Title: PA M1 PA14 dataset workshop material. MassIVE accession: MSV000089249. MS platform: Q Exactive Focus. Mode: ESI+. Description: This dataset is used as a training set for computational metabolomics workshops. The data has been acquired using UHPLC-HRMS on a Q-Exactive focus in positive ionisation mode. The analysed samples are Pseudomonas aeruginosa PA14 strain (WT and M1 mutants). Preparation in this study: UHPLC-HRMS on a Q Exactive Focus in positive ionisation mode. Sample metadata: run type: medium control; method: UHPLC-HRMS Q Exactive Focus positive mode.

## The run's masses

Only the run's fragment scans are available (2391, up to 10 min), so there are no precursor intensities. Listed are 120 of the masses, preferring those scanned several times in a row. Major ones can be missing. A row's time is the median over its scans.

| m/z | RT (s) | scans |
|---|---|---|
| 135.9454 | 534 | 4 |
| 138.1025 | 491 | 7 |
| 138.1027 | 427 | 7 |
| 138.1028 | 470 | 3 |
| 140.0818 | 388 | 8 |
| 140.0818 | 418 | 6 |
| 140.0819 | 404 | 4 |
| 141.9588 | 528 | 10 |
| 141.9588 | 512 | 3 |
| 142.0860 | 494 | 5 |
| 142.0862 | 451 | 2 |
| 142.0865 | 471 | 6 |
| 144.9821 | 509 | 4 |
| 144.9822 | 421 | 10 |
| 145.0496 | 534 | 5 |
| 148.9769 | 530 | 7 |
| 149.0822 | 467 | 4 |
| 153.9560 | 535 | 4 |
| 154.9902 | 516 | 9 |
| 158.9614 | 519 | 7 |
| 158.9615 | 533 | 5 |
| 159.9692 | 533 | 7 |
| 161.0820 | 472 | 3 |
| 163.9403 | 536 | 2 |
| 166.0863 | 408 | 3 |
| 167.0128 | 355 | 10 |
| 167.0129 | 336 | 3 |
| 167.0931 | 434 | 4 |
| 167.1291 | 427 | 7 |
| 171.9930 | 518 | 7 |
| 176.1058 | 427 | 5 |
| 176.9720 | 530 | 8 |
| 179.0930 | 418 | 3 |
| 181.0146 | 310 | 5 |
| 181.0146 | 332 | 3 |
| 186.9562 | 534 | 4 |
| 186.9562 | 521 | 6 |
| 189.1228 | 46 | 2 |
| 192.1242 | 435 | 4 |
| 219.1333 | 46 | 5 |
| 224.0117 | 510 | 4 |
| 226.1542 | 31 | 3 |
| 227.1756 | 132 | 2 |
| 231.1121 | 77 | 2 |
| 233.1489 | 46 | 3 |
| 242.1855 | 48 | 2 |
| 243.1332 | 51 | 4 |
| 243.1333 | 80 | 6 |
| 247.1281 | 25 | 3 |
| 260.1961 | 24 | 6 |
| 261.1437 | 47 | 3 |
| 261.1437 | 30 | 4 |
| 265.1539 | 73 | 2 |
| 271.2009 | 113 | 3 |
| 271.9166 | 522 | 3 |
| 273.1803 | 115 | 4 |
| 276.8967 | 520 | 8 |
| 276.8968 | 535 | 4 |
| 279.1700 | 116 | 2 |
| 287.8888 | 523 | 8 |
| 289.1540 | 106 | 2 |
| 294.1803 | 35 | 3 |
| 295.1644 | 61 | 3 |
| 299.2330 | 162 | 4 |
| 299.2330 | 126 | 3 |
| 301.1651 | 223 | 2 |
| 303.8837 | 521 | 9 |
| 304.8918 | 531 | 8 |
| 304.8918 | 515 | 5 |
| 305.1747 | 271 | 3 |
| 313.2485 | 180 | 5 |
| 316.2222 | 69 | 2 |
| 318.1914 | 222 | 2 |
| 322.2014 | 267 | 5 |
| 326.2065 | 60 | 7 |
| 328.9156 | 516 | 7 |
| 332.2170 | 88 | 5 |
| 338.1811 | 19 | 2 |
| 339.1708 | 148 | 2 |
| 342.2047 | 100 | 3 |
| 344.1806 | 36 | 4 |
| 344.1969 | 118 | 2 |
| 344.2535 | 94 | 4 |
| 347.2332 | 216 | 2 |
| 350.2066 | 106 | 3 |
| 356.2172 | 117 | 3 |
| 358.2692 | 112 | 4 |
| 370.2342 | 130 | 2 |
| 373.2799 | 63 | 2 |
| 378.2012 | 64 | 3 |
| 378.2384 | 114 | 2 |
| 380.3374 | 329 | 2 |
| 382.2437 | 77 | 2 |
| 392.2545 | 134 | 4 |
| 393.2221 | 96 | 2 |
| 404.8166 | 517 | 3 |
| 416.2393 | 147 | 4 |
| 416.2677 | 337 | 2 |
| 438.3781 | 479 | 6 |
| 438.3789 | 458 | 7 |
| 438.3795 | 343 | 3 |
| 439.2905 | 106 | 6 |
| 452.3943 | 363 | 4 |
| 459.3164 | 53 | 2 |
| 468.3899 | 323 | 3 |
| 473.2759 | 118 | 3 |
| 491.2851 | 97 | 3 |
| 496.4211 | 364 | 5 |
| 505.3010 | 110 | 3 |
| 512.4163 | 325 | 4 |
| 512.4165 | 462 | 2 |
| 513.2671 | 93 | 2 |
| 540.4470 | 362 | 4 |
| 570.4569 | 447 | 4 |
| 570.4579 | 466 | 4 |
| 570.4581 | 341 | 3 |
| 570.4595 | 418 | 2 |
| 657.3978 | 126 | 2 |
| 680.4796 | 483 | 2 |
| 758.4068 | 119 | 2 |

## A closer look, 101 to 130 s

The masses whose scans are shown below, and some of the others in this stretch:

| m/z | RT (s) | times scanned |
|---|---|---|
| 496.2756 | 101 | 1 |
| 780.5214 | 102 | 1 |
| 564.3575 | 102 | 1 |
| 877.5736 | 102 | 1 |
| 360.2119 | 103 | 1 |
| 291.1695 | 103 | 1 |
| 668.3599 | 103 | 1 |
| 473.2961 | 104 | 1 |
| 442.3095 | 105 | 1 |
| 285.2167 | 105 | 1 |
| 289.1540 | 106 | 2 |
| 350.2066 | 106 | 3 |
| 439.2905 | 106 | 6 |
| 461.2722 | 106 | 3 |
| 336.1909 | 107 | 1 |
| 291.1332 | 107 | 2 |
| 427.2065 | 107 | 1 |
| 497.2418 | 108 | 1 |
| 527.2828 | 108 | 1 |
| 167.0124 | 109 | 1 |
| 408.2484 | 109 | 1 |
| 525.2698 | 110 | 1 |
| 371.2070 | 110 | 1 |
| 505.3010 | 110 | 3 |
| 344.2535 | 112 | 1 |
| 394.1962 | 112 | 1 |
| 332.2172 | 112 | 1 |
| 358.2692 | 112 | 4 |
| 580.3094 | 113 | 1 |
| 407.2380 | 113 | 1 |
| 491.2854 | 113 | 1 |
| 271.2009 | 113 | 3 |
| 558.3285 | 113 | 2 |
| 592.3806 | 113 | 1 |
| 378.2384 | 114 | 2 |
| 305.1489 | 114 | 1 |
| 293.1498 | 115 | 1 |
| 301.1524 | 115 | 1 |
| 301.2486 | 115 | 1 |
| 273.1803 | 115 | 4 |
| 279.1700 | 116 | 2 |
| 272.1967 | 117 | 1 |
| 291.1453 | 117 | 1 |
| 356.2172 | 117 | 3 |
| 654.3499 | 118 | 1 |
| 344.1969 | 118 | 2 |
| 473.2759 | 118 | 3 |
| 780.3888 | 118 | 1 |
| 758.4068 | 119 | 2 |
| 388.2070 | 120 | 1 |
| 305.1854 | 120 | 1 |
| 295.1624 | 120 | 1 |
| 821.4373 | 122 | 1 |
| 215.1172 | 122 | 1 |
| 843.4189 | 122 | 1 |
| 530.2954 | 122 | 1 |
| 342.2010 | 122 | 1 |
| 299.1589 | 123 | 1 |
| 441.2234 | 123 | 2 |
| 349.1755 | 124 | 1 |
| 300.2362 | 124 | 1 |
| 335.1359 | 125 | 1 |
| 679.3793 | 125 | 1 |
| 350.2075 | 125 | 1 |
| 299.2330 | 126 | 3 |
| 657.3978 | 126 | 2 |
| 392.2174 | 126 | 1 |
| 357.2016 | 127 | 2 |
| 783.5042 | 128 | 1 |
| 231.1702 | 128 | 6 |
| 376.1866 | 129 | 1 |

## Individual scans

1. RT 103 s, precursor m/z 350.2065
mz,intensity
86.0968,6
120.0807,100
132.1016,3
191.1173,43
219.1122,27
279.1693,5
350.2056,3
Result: C18H28N3O4+; most likely C18H27N3O4 as [M+H]+. No structure assigned. Confidence 0.98.
Chance of each structure for C18H27N3O4 [M+H]+: Ala-Phe-Leu, CC(C)CC(NC(=O)C(Cc1ccccc1)NC(=O)C(C)N)C(=O)O: 0.16; Ala-Phe-Ile, CCC(C)C(NC(=O)C(Cc1ccccc1)NC(=O)C(C)N)C(=O)O: 0.12; something else: 0.72
Peak assignments: 86.0968: C5H12N+; 120.0807: C8H10N+; 191.1173: C11H15N2O+; 219.1122: C12H15N2O2+; 279.1693: C15H23N2O3+ loss of C3H5NO; 350.2056: C18H28N3O4+ precursor

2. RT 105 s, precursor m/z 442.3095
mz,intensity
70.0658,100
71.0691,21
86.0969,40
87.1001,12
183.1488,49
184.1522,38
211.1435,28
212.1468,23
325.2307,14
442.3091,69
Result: Low-mass fragments fit 86.0969 C5H12N+, 70.0658 C4H8N+. Commonly read as 86.0969 (leucine or isoleucine immonium), 70.0658 (proline immonium), though other structures fit. No formula scored well. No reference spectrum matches.

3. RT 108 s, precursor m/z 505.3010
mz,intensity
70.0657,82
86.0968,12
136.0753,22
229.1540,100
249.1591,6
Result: Tentatively CCC(C)C(NC(=O)C1CCCN1C(=O)C(NC(=O)C(N)Cc1ccc(O)cc1)C(C)CC)C(=O)O or a related isomer (C26H40N4O6, [M+H]+). Confidence 0.53.
Peak assignments: 70.0657: C4H8N+; 86.0968: C5H12N+; 136.0753: C8H10NO+; 229.1540: C11H21N2O3+; 249.1591: C14H21N2O2+

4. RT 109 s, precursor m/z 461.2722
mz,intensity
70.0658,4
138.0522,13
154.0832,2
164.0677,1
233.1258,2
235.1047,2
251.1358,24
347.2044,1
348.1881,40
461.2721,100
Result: C22H38N4NaO5+; most likely C22H38N4O5 as [M+Na]+. No structure assigned. Confidence 0.83.
Chance of each structure for C22H38N4O5 [M+Na]+: CC(C)CC(N)C(=O)N1CCCC1C(=O)N1CCCC1C(=O)NC(CC(C)C)C(=O)O: 0.05; CCC(C)C(N)C(=O)N1CCCC1C(=O)N1CCCC1C(=O)NC(C(=O)O)C(C)CC (in silico): 0.04; CCC(C)C(N)C(=O)N1CCCC1C(=O)N1CCCC1C(=O)NC(CC(C)C)C(=O)O (in silico): 0.04; something else: 0.87
Peak assignments: 70.0658: C4H8N+; 138.0522: C5H9NNaO2+; 154.0832: C6H13NNaO2+; 233.1258: C11H18N2NaO2+; 348.1881: C16H27N3NaO4+; 461.2721: C22H38N4NaO5+ precursor

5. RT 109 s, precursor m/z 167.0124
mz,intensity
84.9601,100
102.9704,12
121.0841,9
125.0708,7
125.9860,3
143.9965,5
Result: Likely inorganic or metal-containing ion. Confidence 0.80.

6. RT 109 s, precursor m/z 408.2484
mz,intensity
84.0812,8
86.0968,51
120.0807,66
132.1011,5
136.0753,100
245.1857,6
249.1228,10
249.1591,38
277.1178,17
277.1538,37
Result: Tentatively Tyr-Leu-Ile, CCC(C)C(NC(=O)C(CC(C)C)NC(=O)C(N)Cc1ccc(O)cc1)C(=O)O or a related isomer (C21H33N3O5, [M+H]+). Confidence 0.52.
Peak assignments: 84.0812: C5H10N+; 86.0968: C5H12N+; 120.0807: C8H10N+; 132.1011: C6H14NO2+; 136.0753: C8H10NO+; 245.1857: C12H25N2O3+; 249.1228: C13H17N2O3+; 249.1591: C14H21N2O2+; 277.1178: C14H17N2O4+; 277.1538: C15H21N2O3+

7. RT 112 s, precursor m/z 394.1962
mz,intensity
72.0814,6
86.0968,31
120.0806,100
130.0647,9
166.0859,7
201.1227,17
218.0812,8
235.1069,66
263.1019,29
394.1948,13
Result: Tentatively Leu-Phe-Asp, CC(C)CC(N)C(=O)NC(Cc1ccccc1)C(=O)NC(CC(=O)O)C(=O)O or a related isomer (C19H27N3O6, [M+H]+). Confidence 0.51.
Peak assignments: 72.0814: C4H10N+; 86.0968: C5H12N+; 120.0806: C8H10N+; 130.0647: C9H8N+; 166.0859: C9H12NO2+; 201.1227: C9H17N2O3+; 218.0812: C12H12NO3+; 235.1069: C12H15N2O3+; 263.1019: C13H15N2O4+; 394.1948: C19H28N3O6+ precursor

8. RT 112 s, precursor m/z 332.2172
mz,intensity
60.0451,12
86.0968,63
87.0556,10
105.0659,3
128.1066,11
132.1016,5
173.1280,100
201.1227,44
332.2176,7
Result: C15H30N3O5+; most likely C15H29N3O5 as [M+H]+. No structure assigned. Confidence 1.00. Likely class: Carboxylic acids and derivatives.
Chance of each structure for C15H29N3O5 [M+H]+: Ser-Ile-Ile, CCC(C)C(NC(=O)C(NC(=O)C(N)CO)C(C)CC)C(=O)O: 0.16; Ser-Ile-Leu, CCC(C)C(NC(=O)C(N)CO)C(=O)NC(CC(C)C)C(=O)O: 0.10; Ser-Leu-Leu, CC(C)CC(NC(=O)C(CC(C)C)NC(=O)C(N)CO)C(=O)O: 0.04; Ser-Leu-Ile, CCC(C)C(NC(=O)C(CC(C)C)NC(=O)C(N)CO)C(=O)O: 0.04; something else: 0.66
Peak assignments: 60.0451: C2H6NO+; 86.0968: C5H12N+; 87.0556: C3H7N2O+; 128.1066: C7H14NO+; 132.1016: C6H14NO2+; 173.1280: C8H17N2O2+; 201.1227: C9H17N2O3+; 332.2176: C15H30N3O5+ precursor

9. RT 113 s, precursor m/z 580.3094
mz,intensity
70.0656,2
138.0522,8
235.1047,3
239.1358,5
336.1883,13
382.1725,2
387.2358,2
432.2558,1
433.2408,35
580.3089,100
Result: Likely CC(C)C(N)C(=O)NC(C(=O)N1CCCC1C(=O)N1CCCC1C(=O)NC(Cc1ccccc1)C(=O)O)C(C)C or a close isomer (C29H43N5O6, [M+Na]+). Confidence 0.78. Likely class: Polypeptides.
Peak assignments: 70.0656: C4H8N+; 138.0522: C5H9NNaO2+; 235.1047: C10H16N2NaO3+; 387.2358: C19H32N4NaO3+; 433.2408: C20H34N4NaO5+; 580.3089: C29H43N5NaO6+ precursor

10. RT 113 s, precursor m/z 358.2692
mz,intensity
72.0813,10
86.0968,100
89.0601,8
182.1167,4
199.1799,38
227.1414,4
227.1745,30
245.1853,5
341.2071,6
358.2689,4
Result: C18H36N3O4+; most likely C18H35N3O4 as [M+H]+. No structure assigned. Confidence 0.97.
Chance of each structure for C18H35N3O4 [M+H]+: Leu-leu-leu, CC(C)CC(N)C(=O)NC(CC(C)C)C(=O)NC(CC(C)C)C(=O)O: 0.15; Ile-Ile-Ile, CCC(C)C(N)C(=O)NC(C(=O)NC(C(=O)O)C(C)CC)C(C)CC: 0.04; something else: 0.81
Peak assignments: 72.0813: C4H10N+; 86.0968: C5H12N+; 199.1799: C11H23N2O+; 227.1745: C12H23N2O2+; 245.1853: C12H25N2O3+; 358.2689: C18H36N3O4+ precursor

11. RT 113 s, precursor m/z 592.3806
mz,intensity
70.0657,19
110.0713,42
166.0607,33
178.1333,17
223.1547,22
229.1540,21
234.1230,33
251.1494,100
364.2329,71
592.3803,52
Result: Tentatively CCC(C)C(NC(=O)C1CCCN1C(=O)C(Cc1cnc[nH]1)NC(=O)C(CC(C)C)NC(=O)C(N)CC(C)C)C(=O)O or a related isomer (C29H49N7O6, [M+H]+). Confidence 0.52. Likely class: Polypeptides.
Peak assignments: 70.0657: C4H8N+; 110.0713: C5H8N3+; 166.0607: C7H8N3O2+; 178.1333: C10H16N3+; 229.1540: C11H21N2O3+; 234.1230: C12H16N3O2+; 364.2329: C18H30N5O3+; 592.3803: C29H50N7O6+ precursor

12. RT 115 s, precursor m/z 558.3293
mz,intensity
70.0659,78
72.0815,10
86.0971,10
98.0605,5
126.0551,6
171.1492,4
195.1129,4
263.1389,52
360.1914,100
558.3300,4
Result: Appears at about the same time as scan 9, and together they fit one molecule, C29H43N5O6, as [M+Na]+ there and [M+H]+ here. Likely CC(C)C(N)C(=O)NC(C(=O)N1CCCC1C(=O)N1CCCC1C(=O)NC(Cc1ccccc1)C(=O)O)C(C)C or a close isomer (C29H43N5O6, [M+H]+). Confidence 0.77. Likely class: Polypeptides.
Peak assignments: 70.0659: C4H8N+; 72.0815: C4H10N+; 86.0971: C5H12N+; 98.0605: C5H8NO+; 126.0551: C6H8NO2+; 171.1492: C9H19N2O+; 263.1389: C14H19N2O3+; 360.1914: C19H26N3O4+; 558.3300: C29H44N5O6+ precursor

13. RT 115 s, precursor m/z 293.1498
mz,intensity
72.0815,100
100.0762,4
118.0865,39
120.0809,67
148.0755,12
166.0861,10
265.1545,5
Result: C15H21N2O4+; most likely C15H20N2O4 as [M+H]+. No structure assigned. Confidence 0.79. Likely class: Carboxylic acids and derivatives.
Chance of each structure for C15H20N2O4 [M+H]+: CC(C)C(NC=O)C(=O)NC(Cc1ccccc1)C(=O)O (in silico): 0.13; CC(C)C(NC=O)C(=O)OC(=O)C(N)Cc1ccccc1 (in silico): 0.03; something else: 0.84
Peak assignments: 72.0815: C4H10N+; 118.0865: C5H12NO2+; 120.0809: C8H10N+; 148.0755: C9H10NO+; 166.0861: C9H12NO2+; 265.1545: C14H21N2O3+ loss of CO

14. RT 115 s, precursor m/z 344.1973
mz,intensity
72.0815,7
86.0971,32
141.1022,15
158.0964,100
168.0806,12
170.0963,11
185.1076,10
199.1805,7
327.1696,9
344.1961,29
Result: Tentative composition C19H26N3O3+. A better scan would help confirm this. Confidence 0.68.
Peak assignments: 72.0815: C4H10N+; 86.0971: C5H12N+; 141.1022: C7H13N2O+; 158.0964: C11H12N+; 168.0806: C12H10N+; 170.0963: C12H12N+; 185.1076: C12H13N2+; 327.1696: C19H23N2O3+ loss of NH3; 344.1961: C19H26N3O3+ precursor

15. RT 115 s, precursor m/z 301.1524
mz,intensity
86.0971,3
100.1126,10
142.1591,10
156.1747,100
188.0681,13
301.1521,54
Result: Tentative composition C15H22N2NaO3+.

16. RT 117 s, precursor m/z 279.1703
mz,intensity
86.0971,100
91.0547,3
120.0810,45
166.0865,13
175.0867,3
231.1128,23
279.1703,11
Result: Tentatively H-Leu-Phe-OH, CC(C)CC(N)C(=O)NC(Cc1ccccc1)C(=O)O or a related isomer (C15H22N2O3, [M+H]+). Confidence 0.63. Likely class: Carboxylic acids and derivatives.
Chance of each structure for C15H22N2O3 [M+H]+: H-Leu-Phe-OH, CC(C)CC(N)C(=O)NC(Cc1ccccc1)C(=O)O: 0.24; something else: 0.76
Peak assignments: 86.0971: C5H12N+; 120.0810: C8H10N+; 166.0865: C9H12NO2+; 231.1128: C13H15N2O2+; 279.1703: C15H23N2O3+ precursor

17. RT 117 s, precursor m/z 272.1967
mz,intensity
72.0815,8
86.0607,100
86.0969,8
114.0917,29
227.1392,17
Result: Tentative composition C13H26N3O3+. Another ion of the same compound would help confirm this. Confidence 0.77.
Peak assignments: 72.0815: C4H10N+; 86.0607: C4H8NO+; 86.0969: C5H12N+; 114.0917: C6H12NO+; 227.1392: C11H19N2O3+ loss of C2H7N

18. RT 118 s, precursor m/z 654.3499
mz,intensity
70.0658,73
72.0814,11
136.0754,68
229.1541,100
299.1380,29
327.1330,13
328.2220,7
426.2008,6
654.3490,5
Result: Tentatively CC(C)CC(NC(=O)C1CCCN1C(=O)C(NC(=O)C(Cc1ccc(O)cc1)NC(=O)C(N)Cc1ccc(O)cc1)C(C)C)C(=O)O or a related isomer (C34H47N5O8, [M+H]+). Confidence 0.53. Likely class: Carboxylic acids and derivatives.
Chance of each structure for C34H47N5O8 [M+H]+: CC(C)CC(NC(=O)C1CCCN1C(=O)C(NC(=O)C(Cc1ccc(O)cc1)NC(=O)C(N)Cc1ccc(O)cc1)C(C)C)C(=O)O: 0.22; CCC(C)C(NC(=O)C1CCCN1C(=O)C(NC(=O)C(Cc1ccc(O)cc1)NC(=O)C(N)Cc1ccc(O)cc1)C(C)C)C(=O)O (in silico): 0.09; something else: 0.69
Peak assignments: 70.0658: C4H8N+; 72.0814: C4H10N+; 136.0754: C8H10NO+; 229.1541: C11H21N2O3+; 299.1380: C17H19N2O3+; 327.1330: C18H19N2O4+; 328.2220: C16H30N3O4+; 426.2008: C23H28N3O5+; 654.3490: C34H48N5O8+ precursor

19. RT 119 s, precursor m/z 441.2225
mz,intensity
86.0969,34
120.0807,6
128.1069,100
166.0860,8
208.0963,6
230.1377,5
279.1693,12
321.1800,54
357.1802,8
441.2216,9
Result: C21H33N2O8+; most likely C21H32N2O8 as [M+H]+. No structure assigned. Confidence 0.90. Likely class: Carboxylic acids and derivatives.
Chance of each structure for C21H32N2O8 [M+H]+: CC(C)CC(NC1OC(CO)C(O)C(O)C1O)C(=O)NC(Cc1ccccc1)C(=O)O (in silico): 0.11; something else: 0.89
Peak assignments: 86.0969: C5H12N+; 120.0807: C8H10N+; 128.1069: C7H14NO+; 166.0860: C9H12NO2+; 208.0963: C11H14NO3+; 230.1377: C11H20NO4+; 279.1693: C15H23N2O3+; 321.1800: C17H25N2O4+; 357.1802: C20H25N2O4+; 441.2216: C21H33N2O8+ precursor

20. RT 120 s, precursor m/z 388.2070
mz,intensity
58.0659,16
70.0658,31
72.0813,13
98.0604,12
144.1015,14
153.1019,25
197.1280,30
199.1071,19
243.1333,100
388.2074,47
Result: Candidate ion formulas, none certain: C17H30N3O7+, score 0.82. If right, neutral C17H29N3O7, [M+H]+. If C17H30N3O7+: peaks explained: 243.1333 C11H19N2O4+, 199.1071 C9H15N2O3+, 197.1280 C10H17N2O2+, 153.1019 C8H13N2O+, 144.1015 C7H14NO2+, 98.0604 C5H8NO+, 72.0813 C4H10N+, 70.0658 C4H8N+, 58.0659 C3H8N+. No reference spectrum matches.

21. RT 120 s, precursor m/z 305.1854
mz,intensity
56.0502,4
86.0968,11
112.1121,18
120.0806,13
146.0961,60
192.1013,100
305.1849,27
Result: C17H25N2O3+; most likely C17H24N2O3 as [M+H]+. No structure assigned. Confidence 0.77. Likely class: Carboxylic acids and derivatives.
Peak assignments: 86.0968: C5H12N+; 112.1121: C7H14N+; 120.0806: C8H10N+; 146.0961: C10H12N+; 192.1013: C11H14NO2+; 305.1849: C17H25N2O3+ precursor

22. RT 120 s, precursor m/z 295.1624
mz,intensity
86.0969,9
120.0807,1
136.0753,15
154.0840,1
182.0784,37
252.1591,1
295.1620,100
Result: C13H24N2NaO4+; most likely C13H24N2O4 as [M+Na]+. No structure assigned. Confidence 0.93. Likely class: Carboxylic acids and derivatives. Another ion of the same compound would help confirm this.
Peak assignments: 86.0969: C5H12N+; 136.0753: C8H10NO+; 182.0784: C7H13NNaO3+; 295.1620: C13H24N2NaO4+ precursor

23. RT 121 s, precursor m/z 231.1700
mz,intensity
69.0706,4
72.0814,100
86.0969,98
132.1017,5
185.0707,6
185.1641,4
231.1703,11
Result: C11H22N2O3, [M+H]+: ValylIsoleucine or an isomer (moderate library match). CCC(C)C(NC(=O)C(N)C(C)C)C(=O)O Alternative with the same formula: Leucylvaline (CC(C)CC(N)C(=O)NC(C(=O)O)C(C)C). Compound class: Carboxylic acids and derivatives.
Peak assignments: 72.0814: C4H10N+; 86.0969: C5H12N+; 132.1017: C6H14NO2+ loss of C5H9NO; 185.1641: C10H21N2O+ loss of CH2O2; 231.1703: C11H23N2O3+ precursor

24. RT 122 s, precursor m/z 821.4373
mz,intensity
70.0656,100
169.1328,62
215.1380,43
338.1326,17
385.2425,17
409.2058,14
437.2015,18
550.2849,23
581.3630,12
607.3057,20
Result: C38H61N8O12+; most likely C38H60N8O12 as [M+H]+. No structure assigned. Confidence 0.96. Likely class: Polypeptides.
Chance of each structure for C38H60N8O12 [M+H]+: CC(C)CC(NC(=O)C(NC(=O)C1CCCN1C(=O)C(CCC(=O)O)NC(=O)C1CCC(=O)N1)C(C)C)C(=O)NCC(=O)N1CCCC1C(=O)NC(C(=O)O)C(C)C (in silico): 0.19; something else: 0.81
Peak assignments: 70.0656: C4H8N+; 169.1328: C9H17N2O+; 385.2425: C17H37O9+; 409.2058: C18H33O10+

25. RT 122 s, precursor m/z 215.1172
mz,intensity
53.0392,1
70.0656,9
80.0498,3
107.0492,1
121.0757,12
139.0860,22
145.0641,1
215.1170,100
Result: C13H15N2O+; most likely C13H14N2O as [M+H]+. No structure assigned. Confidence 0.97.
Chance of each structure for C13H14N2O [M+H]+: 4-[(5,6-dimethylpyrazin-2-yl)methyl]phenol, Cc1ncc(Cc2ccc(O)cc2)nc1C: 0.16; Cc1cnc(C)c(Cc2ccc(O)cc2)n1 (in silico): 0.04; something else: 0.80
Peak assignments: 70.0656: C4H8N+; 80.0498: C5H6N+; 121.0757: C7H9N2+ loss of C6H6O; 139.0860: C7H11N2O+ loss of C6H4; 215.1170: C13H15N2O+ precursor

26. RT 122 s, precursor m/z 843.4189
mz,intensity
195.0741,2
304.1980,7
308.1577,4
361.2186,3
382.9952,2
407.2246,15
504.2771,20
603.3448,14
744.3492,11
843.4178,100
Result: Elutes with scan 24, and together they fit one molecule, C38H60N8O12, as [M+H]+ there and [M+Na]+ here. That would make the ion C38H60N8NaO12+.
Chance of each structure for C38H60N8O12 [M+Na]+: CC(C)CC(NC(=O)C(NC(=O)C1CCCN1C(=O)C(CCC(=O)O)NC(=O)C1CCC(=O)N1)C(C)C)C(=O)NCC(=O)N1CCCC1C(=O)NC(C(=O)O)C(C)C (in silico): 0.10; something else: 0.90
Peak assignments: 304.1980: C12H26N5O4+; 308.1577: C13H23N3NaO4+; 843.4178: C38H60N8NaO12+ precursor

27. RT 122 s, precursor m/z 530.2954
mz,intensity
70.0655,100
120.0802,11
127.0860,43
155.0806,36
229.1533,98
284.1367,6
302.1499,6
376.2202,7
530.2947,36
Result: C27H40N5O6+; most likely C27H39N5O6 as [M+H]+. No structure assigned. Confidence 0.99. Likely class: Polypeptides.
Chance of each structure for C27H39N5O6 [M+H]+: CCC(C)C(NC(=O)C1CCCN1C(=O)C(Cc1ccccc1)NC(=O)C1CCCN1C(=O)CN)C(=O)O: 0.49; CC(C)CC(NC(=O)C1CCCN1C(=O)C(Cc1ccccc1)NC(=O)C1CCCN1C(=O)CN)C(=O)O: 0.21; something else: 0.30
Peak assignments: 70.0655: C4H8N+; 120.0802: C8H10N+; 127.0860: C6H11N2O+; 155.0806: C7H11N2O2+; 302.1499: C16H20N3O3+; 376.2202: C15H30N5O6+; 530.2947: C27H40N5O6+ precursor

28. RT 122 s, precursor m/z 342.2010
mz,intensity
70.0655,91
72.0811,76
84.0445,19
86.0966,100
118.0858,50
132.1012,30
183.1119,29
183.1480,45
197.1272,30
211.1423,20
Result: C16H28N3O5+; most likely C16H27N3O5 as [M+H]+. No structure assigned. Confidence 0.86.
Peak assignments: 70.0655: C4H8N+; 72.0811: C4H10N+; 84.0445: C4H6NO+; 86.0966: C5H12N+; 118.0858: C5H12NO2+; 132.1012: C6H14NO2+; 183.1119: C9H15N2O2+

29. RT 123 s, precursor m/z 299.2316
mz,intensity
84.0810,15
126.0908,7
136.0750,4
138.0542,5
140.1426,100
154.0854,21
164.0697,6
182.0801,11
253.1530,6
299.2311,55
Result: C16H31N2O3+; most likely C16H30N2O3 as [M+H]+. No structure assigned. Confidence 0.89. Likely class: Carboxylic acids and derivatives. A better scan would help confirm this.
Peak assignments: 84.0810: C5H10N+; 126.0908: C7H12NO+; 138.0542: C7H8NO2+; 140.1426: C9H18N+; 154.0854: C8H12NO2+; 164.0697: C9H10NO2+; 299.2311: C16H31N2O3+ precursor

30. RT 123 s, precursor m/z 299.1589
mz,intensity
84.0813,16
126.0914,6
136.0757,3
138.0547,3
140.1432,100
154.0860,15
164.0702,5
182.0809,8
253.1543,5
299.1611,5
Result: Formula only (level 4): C14H22N2O5, [M+H]+.
Peak assignments: 84.0813: C5H10N+; 126.0914: C7H12NO+; 140.1432: C9H18N+; 154.0860: C8H12NO2+; 164.0702: C9H10NO2+; 182.0809: C9H12NO3+; 253.1543: C13H21N2O3+ loss of CH2O2; 299.1611: C14H23N2O5+ precursor

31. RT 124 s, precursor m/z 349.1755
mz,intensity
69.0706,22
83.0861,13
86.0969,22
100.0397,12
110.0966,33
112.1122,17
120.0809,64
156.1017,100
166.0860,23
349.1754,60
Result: C18H25N2O5+; most likely C18H24N2O5 as [M+H]+. No structure assigned. Confidence 0.95. Likely class: Carboxylic acids and derivatives.
Peak assignments: 69.0706: C5H9+; 83.0861: C6H11+; 86.0969: C5H12N+; 100.0397: C4H6NO2+; 110.0966: C7H12N+; 112.1122: C7H14N+; 120.0809: C8H10N+; 156.1017: C8H14NO2+; 166.0860: C9H12NO2+; 349.1754: C18H25N2O5+ precursor

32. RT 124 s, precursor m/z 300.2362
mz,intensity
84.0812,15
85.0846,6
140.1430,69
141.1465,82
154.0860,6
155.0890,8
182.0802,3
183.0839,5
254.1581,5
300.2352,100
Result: Tentative composition C16H31N2O3+. What was isolated is the M+1 isotope of that ion. Confidence 0.69.

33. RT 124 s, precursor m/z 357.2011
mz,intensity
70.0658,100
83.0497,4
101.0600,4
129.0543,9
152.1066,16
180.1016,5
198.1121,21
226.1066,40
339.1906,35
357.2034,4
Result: C17H29N2O6+; most likely C17H28N2O6 as [M+H]+. No structure assigned. Confidence 0.99. Likely class: Carboxylic acids and derivatives.
Peak assignments: 70.0658: C4H8N+; 83.0497: C5H7O+; 101.0600: C5H9O2+; 129.0543: C6H9O3+; 152.1066: C9H14NO+; 180.1016: C10H14NO2+; 198.1121: C10H16NO3+; 226.1066: C11H16NO4+; 339.1906: C17H27N2O5+ loss of H2O; 357.2034: C17H29N2O6+ precursor

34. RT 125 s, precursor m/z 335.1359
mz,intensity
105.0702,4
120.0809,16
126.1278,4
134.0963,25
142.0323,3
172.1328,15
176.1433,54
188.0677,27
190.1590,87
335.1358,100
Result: Ion formula C18H20N2NaO3+; adduct and structure open. Confidence 0.94. Likely class: Carboxylic acids and derivatives.
Peak assignments: 105.0702: C8H9+; 120.0809: C8H10N+; 126.1278: C8H16N+; 134.0963: C9H12N+; 176.1433: C12H18N+; 188.0677: C9H11NNaO2+; 335.1358: C18H20N2NaO3+ precursor

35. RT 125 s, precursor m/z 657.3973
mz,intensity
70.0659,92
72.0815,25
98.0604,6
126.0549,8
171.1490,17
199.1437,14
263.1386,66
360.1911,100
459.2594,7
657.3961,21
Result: Tentatively CC(C)C(N)C(=O)NC(C(=O)NC(C(=O)N1CCCC1C(=O)N1CCCC1C(=O)NC(Cc1ccccc1)C(=O)O)C(C)C)C(C)C or a related isomer (C34H52N6O7, [M+H]+). Confidence 0.68. Likely class: Polypeptides.
Peak assignments: 70.0659: C4H8N+; 72.0815: C4H10N+; 98.0604: C5H8NO+; 126.0549: C6H8NO2+; 171.1490: C9H19N2O+; 199.1437: C10H19N2O2+; 263.1386: C14H19N2O3+; 360.1911: C19H26N3O4+; 459.2594: C24H35N4O5+; 657.3961: C34H53N6O7+ precursor

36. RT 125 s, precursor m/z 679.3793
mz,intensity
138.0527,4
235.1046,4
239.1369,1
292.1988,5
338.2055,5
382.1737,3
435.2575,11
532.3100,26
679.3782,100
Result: Elutes with scan 35, and the two masses fit one molecule, C34H52N6O7, as [M+H]+ there and [M+Na]+ here. Likely CC(C)C(N)C(=O)NC(C(=O)NC(C(=O)N1CCCC1C(=O)N1CCCC1C(=O)NC(Cc1ccccc1)C(=O)O)C(C)C)C(C)C or a close isomer (C34H52N6O7, [M+Na]+). Confidence 0.76. Likely class: Polypeptides.
Peak assignments: 138.0527: C5H9NNaO2+; 235.1046: C10H16N2NaO3+; 239.1369: C10H20N2NaO3+; 338.2055: C15H29N3NaO4+; 382.1737: C19H25N3NaO4+; 532.3100: C25H43N5NaO6+; 679.3782: C34H52N6NaO7+ precursor

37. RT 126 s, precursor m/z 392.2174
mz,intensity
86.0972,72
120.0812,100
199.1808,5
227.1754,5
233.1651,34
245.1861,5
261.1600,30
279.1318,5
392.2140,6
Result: Tentative composition C20H30N3O5+. The call may need more than this one scan. Confidence 0.59.
Peak assignments: 86.0972: C5H12N+; 120.0812: C8H10N+; 199.1808: C11H23N2O+; 227.1754: C12H23N2O2+; 233.1651: C14H21N2O+; 245.1861: C12H25N2O3+; 261.1600: C15H21N2O2+; 392.2140: C20H30N3O5+ precursor

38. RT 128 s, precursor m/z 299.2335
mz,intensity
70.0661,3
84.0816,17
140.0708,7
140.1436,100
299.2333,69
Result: C16H31N2O3+; most likely C16H30N2O3 as [M+H]+. No structure assigned. Confidence 0.96. Likely class: Carboxylic acids and derivatives.
Peak assignments: 84.0816: C5H10N+; 140.0708: C7H10NO2+; 140.1436: C9H18N+; 299.2333: C16H31N2O3+ precursor

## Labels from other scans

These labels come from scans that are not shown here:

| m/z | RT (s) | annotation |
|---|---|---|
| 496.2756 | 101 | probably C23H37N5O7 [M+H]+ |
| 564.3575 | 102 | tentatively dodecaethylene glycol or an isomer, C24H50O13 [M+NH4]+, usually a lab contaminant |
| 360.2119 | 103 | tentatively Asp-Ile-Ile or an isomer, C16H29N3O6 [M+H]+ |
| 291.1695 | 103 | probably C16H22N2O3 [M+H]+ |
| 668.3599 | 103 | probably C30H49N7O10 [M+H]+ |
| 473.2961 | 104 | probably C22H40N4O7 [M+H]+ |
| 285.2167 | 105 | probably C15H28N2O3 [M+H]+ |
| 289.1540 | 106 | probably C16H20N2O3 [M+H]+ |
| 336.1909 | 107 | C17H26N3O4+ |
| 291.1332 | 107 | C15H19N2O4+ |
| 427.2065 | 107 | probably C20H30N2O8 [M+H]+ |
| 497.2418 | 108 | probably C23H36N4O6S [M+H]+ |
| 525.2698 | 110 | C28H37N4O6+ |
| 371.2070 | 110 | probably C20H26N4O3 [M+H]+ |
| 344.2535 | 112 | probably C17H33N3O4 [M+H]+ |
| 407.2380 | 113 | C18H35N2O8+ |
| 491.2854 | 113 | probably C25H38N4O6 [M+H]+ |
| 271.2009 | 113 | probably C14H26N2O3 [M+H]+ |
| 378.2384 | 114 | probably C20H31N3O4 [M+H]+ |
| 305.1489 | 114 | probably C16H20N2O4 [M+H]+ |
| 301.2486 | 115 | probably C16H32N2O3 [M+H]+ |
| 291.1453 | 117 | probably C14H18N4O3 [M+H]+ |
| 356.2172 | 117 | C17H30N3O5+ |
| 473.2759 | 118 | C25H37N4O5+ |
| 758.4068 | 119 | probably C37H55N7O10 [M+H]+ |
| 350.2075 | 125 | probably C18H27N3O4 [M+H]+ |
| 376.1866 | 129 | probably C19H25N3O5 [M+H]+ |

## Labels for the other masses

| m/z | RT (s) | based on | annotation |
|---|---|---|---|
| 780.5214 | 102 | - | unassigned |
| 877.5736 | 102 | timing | probably [2M+H]+ of the molecule that gives 461.2722 (C22H38N4O5) |
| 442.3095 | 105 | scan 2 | unassigned |
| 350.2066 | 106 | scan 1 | probably C18H27N3O4 [M+H]+ |
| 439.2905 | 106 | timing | probably [M+H]+ of the molecule that gives 461.2722 (C22H38N4O5) |
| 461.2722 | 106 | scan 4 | probably C22H38N4O5 [M+Na]+ |
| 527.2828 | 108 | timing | probably [M+Na]+ of the molecule that gives 505.3010 (C26H40N4O6) |
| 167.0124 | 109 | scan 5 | probably an inorganic or metal-containing ion |
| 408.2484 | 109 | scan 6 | tentatively Tyr-Leu-Ile or an isomer, C21H33N3O5 [M+H]+ |
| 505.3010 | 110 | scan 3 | tentatively CCC(C)C(NC(=O)C1CCCN1C(=O)C(NC(=O)C(N)Cc1ccc(O)cc1)C(C)CC)C(=O)O or an isomer, C26H40N4O6 [M+H]+ |
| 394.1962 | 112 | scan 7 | tentatively Leu-Phe-Asp or an isomer, C19H27N3O6 [M+H]+ |
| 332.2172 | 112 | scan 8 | probably C15H29N3O5 [M+H]+ |
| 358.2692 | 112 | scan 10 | probably C18H35N3O4 [M+H]+ |
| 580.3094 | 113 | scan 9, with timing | probably [M+Na]+ of the molecule that gives 558.3285 (C29H43N5O6) |
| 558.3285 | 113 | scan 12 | likely CC(C)C(N)C(=O)NC(C(=O)N1CCCC1C(=O)N1CCCC1C(=O)NC(Cc1ccccc1)C(=O)O)C(C)C or an isomer, C29H43N5O6 [M+H]+ |
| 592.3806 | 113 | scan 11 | tentatively CCC(C)C(NC(=O)C1CCCN1C(=O)C(Cc1cnc[nH]1)NC(=O)C(CC(C)C)NC(=O)C(N)CC(C)C)C(=O)O or an isomer, C29H49N7O6 [M+H]+ |
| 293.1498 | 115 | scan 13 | probably C15H20N2O4 [M+H]+ |
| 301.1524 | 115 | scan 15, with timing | probably [M+Na]+ of the molecule that gives 279.1700 (tentatively H-Leu-Phe-OH or an isomer) |
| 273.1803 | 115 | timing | probably [M+H]+ of the molecule that gives 295.1624 (C13H24N2O4) |
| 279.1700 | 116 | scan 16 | tentatively H-Leu-Phe-OH or an isomer, C15H22N2O3 [M+H]+ |
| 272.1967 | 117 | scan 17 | tentatively C13H26N3O3+ |
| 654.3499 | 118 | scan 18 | tentatively CC(C)CC(NC(=O)C1CCCN1C(=O)C(NC(=O)C(Cc1ccc(O)cc1)NC(=O)C(N)Cc1ccc(O)cc1)C(C)C)C(=O)O or an isomer, C34H47N5O8 [M+H]+ |
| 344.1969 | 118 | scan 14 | tentatively C19H26N3O3+ |
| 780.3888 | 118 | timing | probably [M+Na]+ of the molecule that gives 758.4068 (C37H55N7O10) |
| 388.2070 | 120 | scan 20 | unassigned |
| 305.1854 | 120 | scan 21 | probably C17H24N2O3 [M+H]+ |
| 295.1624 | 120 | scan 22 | probably C13H24N2O4 [M+Na]+ |
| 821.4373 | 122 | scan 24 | probably C38H60N8O12 [M+H]+ |
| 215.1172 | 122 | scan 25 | probably C13H14N2O [M+H]+ |
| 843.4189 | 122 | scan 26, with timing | probably [M+Na]+ of the molecule that gives 821.4373 (C38H60N8O12) |
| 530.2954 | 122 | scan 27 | probably C27H39N5O6 [M+H]+ |
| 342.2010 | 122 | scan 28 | probably C16H27N3O5 [M+H]+ |
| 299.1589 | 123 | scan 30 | probably C14H22N2O5 [M+H]+ |
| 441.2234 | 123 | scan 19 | probably C21H32N2O8 [M+H]+ |
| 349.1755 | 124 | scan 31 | probably C18H24N2O5 [M+H]+ |
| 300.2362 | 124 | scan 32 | perhaps an isotope peak of C16H31N2O3+ |
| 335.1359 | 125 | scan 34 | C18H20N2NaO3+ |
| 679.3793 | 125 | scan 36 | likely CC(C)C(N)C(=O)NC(C(=O)NC(C(=O)N1CCCC1C(=O)N1CCCC1C(=O)NC(Cc1ccccc1)C(=O)O)C(C)C)C(C)C or an isomer, C34H52N6O7 [M+Na]+ |
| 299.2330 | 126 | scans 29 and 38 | probably C16H30N2O3 [M+H]+ |
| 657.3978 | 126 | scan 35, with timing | probably [M+H]+ of the molecule that gives 679.3793 (C34H52N6O7) |
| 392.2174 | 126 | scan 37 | tentatively C20H30N3O5+ |
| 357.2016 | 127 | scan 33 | probably C17H28N2O6 [M+H]+ |
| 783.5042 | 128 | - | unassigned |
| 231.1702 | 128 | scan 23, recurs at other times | tentatively ValylIsoleucine or an isomer, C11H22N2O3 [M+H]+ (perhaps background, or a peak's tail) |

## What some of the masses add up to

- At 106 s, 3 masses probably come from one molecule, C22H38N4O5: 461.2722 [M+Na]+, 439.2905 [M+H]+ and 877.5736 [2M+H]+.
- At 110 s, 2 masses probably come from one molecule, tentatively CCC(C)C(NC(=O)C1CCCN1C(=O)C(NC(=O)C(N)Cc1ccc(O)cc1)C(C)CC)C(=O)O or an isomer (C26H40N4O6): 505.3010 [M+H]+ and 527.2828 [M+Na]+.
- At 113 s, 2 masses probably come from one molecule, likely CC(C)C(N)C(=O)NC(C(=O)N1CCCC1C(=O)N1CCCC1C(=O)NC(Cc1ccccc1)C(=O)O)C(C)C or an isomer (C29H43N5O6): 558.3285 [M+H]+ and 580.3094 [M+Na]+.
- At 116 s, 2 masses probably come from one molecule, tentatively H-Leu-Phe-OH or an isomer (C15H22N2O3): 279.1700 [M+H]+ and 301.1524 [M+Na]+.
- At 119 s, 2 masses probably come from one molecule, C37H55N7O10: 758.4068 [M+H]+ and 780.3888 [M+Na]+.
- At 120 s, 2 masses probably come from one molecule, C13H24N2O4: 295.1624 [M+Na]+ and 273.1803 [M+H]+.
- At 122 s, 2 masses probably come from one molecule, C38H60N8O12: 821.4373 [M+H]+ and 843.4189 [M+Na]+.
- At 125 s, 2 masses probably come from one molecule, likely CC(C)C(N)C(=O)NC(C(=O)NC(C(=O)N1CCCC1C(=O)N1CCCC1C(=O)NC(Cc1ccccc1)C(=O)O)C(C)C)C(C)C or an isomer (C34H52N6O7): 679.3793 [M+Na]+ and 657.3978 [M+H]+.